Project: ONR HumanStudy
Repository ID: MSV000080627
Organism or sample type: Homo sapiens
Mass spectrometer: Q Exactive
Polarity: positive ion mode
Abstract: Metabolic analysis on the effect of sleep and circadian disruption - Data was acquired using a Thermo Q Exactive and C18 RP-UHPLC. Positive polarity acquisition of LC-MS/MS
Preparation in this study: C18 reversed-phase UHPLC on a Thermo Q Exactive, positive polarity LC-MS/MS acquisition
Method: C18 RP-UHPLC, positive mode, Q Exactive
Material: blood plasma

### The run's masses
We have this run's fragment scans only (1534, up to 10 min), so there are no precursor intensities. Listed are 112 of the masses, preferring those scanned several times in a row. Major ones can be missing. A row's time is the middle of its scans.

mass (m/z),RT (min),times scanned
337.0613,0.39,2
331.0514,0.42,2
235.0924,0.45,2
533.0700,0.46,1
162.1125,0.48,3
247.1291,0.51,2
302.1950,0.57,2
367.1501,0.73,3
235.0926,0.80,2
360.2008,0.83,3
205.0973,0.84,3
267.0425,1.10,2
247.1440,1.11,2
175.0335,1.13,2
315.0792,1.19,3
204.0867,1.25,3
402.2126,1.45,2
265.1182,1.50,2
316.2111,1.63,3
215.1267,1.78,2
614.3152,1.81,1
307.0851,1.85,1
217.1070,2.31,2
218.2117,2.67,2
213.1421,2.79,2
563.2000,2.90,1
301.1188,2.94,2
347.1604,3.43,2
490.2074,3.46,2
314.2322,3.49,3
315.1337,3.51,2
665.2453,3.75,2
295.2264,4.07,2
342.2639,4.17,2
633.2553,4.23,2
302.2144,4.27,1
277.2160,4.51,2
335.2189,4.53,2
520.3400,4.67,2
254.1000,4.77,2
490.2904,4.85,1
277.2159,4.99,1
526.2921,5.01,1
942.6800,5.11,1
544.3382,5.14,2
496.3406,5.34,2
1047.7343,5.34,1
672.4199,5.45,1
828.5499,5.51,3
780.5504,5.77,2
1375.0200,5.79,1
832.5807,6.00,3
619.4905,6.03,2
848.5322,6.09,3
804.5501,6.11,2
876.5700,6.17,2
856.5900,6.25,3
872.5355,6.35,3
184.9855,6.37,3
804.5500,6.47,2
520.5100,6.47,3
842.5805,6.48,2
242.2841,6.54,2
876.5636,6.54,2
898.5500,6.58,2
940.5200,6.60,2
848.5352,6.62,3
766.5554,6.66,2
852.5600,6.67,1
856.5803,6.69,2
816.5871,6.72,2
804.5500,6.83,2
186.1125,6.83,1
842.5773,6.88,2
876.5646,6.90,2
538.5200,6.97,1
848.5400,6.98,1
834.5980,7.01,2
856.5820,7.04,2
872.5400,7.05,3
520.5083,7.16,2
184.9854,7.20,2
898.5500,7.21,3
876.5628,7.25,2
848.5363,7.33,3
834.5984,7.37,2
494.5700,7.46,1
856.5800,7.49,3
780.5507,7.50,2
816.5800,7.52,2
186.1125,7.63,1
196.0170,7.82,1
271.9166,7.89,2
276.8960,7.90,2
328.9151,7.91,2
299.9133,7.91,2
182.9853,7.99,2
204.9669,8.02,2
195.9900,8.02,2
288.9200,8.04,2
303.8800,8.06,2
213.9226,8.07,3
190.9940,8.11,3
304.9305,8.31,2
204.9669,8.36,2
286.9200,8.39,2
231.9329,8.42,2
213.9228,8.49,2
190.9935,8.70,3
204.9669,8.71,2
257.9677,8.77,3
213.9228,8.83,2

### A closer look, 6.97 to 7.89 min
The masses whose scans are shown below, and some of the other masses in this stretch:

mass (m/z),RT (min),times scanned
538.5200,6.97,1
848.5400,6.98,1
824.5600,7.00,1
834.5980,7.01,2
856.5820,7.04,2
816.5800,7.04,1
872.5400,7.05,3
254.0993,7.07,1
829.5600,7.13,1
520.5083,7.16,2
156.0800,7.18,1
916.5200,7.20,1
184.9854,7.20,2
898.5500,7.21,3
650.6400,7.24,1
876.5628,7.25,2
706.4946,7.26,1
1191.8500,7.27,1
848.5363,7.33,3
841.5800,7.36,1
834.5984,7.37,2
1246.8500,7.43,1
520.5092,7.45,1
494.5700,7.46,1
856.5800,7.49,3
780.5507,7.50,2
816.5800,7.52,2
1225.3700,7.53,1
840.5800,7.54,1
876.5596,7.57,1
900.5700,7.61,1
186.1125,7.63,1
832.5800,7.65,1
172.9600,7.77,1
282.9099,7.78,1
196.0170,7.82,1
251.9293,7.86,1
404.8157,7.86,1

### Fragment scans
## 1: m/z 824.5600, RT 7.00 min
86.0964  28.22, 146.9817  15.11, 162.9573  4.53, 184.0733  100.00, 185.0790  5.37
Best ion formula, uncertain: C44H84KNO8P+. Another ion of the same compound would help confirm this.
Peak formulas, by exact mass:
  86.0964 = C5H12N+

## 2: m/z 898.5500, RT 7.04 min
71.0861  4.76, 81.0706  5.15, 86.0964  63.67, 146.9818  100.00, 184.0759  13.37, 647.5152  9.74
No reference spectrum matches. No formula scored well. Small ions: 86.0964 C5H12N+, 81.0706 C6H9+.

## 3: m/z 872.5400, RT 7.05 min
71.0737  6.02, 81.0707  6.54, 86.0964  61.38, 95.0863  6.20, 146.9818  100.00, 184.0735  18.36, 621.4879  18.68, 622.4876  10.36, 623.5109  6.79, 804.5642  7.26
Best ion formula, uncertain: C47H80NNaO10P+. Another ion of the same compound would help confirm this.
Peak formulas, by exact mass:
  81.0707 = C6H9+
  86.0964 = C5H12N+
  95.0863 = C7H11+
  146.9818 = C2H5NaO4P+

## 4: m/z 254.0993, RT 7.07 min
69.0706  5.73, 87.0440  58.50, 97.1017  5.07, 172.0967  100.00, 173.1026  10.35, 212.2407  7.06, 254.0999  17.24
[M+Na]+ of C10H17NO5; best candidate, uncertain: 2-[acetyl(2-acetyloxyethyl)amino]ethyl acetate, CC(=O)OCCN(CCOC(C)=O)C(C)=O. Class: Carboxylic acids and derivatives.
Peak formulas, by exact mass:
  69.0706 = C5H9+ (loss of C5H8NNaO5)
  87.0440 = C4H7O2+ (loss of C6H10NNaO3)
  97.1017 = C7H13+ (loss of C3H4NNaO5)
  172.0967 = C8H14NO3+ (loss of C2H3NaO2)
  254.0999 = C10H17NNaO5+ precursor
Possible structures for C10H17NO5 [M+Na]+ (probability):
  63% 2-[acetyl(2-acetyloxyethyl)amino]ethyl acetate, CC(=O)OCCN(CCOC(C)=O)C(C)=O
  37% none of these

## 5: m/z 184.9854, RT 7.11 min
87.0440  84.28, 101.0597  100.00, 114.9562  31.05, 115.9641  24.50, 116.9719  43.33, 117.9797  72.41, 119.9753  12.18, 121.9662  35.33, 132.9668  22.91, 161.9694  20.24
Likely inorganic or metal-containing ion.

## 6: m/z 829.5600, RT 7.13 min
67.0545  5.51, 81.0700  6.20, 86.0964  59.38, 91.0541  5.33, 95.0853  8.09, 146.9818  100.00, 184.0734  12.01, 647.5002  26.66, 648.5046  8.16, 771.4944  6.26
Probably PC 38:6, C46H80NO8P, as [M+Na]+. The selected precursor is its M+1 isotope peak.

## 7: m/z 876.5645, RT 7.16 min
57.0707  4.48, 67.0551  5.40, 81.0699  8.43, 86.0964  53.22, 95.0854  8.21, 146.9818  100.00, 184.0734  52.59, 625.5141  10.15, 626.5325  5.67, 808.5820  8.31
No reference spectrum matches. No formula scored well. Small ions: 95.0854 C7H11+, 86.0964 C5H12N+, 81.0699 C6H9+, 67.0551 C5H7+.

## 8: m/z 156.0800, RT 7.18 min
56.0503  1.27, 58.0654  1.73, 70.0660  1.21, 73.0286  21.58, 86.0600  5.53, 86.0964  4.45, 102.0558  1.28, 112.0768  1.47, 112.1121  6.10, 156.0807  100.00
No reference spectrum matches. No formula scored well. Small ions: 56.0503 C3H6N+.

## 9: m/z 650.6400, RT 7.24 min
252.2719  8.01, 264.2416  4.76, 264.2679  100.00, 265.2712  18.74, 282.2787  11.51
C42H83NO3, [M+H]+: Cer 18:1;O2/24:0 or an isomer (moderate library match). (ceramide).
Peak formulas, by exact mass:
  264.2679 = C18H34N+
  282.2787 = C18H36NO+

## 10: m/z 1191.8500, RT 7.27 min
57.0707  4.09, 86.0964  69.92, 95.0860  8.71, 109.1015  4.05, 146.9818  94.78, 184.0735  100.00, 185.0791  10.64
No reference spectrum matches. No formula scored well. Small ions: 95.0860 C7H11+, 86.0964 C5H12N+.

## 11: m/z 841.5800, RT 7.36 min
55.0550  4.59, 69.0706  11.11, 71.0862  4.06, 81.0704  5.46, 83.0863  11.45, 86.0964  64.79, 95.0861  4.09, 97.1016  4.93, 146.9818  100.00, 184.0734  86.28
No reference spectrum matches. No formula scored well. Small ions: 86.0964 C5H12N+, 83.0863 C6H11+, 81.0704 C6H9+, 69.0706 C5H9+.

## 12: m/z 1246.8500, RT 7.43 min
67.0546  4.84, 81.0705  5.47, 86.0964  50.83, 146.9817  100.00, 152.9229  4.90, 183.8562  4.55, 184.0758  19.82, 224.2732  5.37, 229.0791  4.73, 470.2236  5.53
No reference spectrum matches. No formula scored well. Small ions: 86.0964 C5H12N+, 81.0705 C6H9+.

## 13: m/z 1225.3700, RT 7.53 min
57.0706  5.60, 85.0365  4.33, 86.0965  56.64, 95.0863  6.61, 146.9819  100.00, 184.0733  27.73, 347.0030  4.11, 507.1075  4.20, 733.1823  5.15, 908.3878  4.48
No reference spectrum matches. No formula scored well. Small ions: 95.0863 C7H11+, 86.0965 C5H12N+, 57.0706 C4H9+.

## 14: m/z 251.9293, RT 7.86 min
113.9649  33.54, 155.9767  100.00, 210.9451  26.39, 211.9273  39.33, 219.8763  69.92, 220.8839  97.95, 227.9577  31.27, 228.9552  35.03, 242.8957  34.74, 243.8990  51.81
Likely inorganic or metal-containing ion.

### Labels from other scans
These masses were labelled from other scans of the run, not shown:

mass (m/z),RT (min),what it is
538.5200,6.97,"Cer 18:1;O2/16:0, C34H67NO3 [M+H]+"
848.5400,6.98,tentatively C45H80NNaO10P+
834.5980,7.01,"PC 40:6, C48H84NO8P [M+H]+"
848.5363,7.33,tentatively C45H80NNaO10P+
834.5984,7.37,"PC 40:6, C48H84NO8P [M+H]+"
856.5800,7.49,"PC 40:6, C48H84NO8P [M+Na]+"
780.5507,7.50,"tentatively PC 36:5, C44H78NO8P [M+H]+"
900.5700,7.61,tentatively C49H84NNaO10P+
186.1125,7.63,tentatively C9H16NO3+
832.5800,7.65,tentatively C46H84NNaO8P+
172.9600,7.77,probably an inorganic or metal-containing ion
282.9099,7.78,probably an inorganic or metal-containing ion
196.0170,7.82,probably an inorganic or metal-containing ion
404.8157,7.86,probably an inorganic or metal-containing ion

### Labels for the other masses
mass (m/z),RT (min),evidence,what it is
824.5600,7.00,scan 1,tentatively C44H84KNO8P+
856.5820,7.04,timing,probably [M+Na]+ of the molecule that gives 834.5980 (PC 40:6)
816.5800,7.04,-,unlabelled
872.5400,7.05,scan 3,tentatively C47H80NNaO10P+
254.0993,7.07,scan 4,"tentatively 2-[acetyl(2-acetyloxyethyl)amino]ethyl acetate, C10H17NO5 [M+Na]+, usually a lab contaminant"
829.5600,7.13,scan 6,perhaps an isotope peak of C46H80NNaO8P+
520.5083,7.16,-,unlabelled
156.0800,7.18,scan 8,unlabelled
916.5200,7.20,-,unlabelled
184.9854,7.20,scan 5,probably an inorganic or metal-containing ion
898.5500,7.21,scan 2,unlabelled
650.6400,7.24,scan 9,"tentatively Cer 18:1;O2/24:0 or an isomer, C42H83NO3 [M+H]+"
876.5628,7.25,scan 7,unlabelled
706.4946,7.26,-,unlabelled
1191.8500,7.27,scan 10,unlabelled
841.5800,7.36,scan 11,unlabelled
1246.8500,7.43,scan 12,unlabelled
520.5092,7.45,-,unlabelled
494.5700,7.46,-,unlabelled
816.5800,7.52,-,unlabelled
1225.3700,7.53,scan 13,unlabelled
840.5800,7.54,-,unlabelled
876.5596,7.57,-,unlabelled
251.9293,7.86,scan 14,probably an inorganic or metal-containing ion

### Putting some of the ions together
- At 7.01 min, 2 masses probably come from one molecule, PC 40:6 (C48H84NO8P): 834.5980 [M+H]+ and 856.5820 [M+Na]+.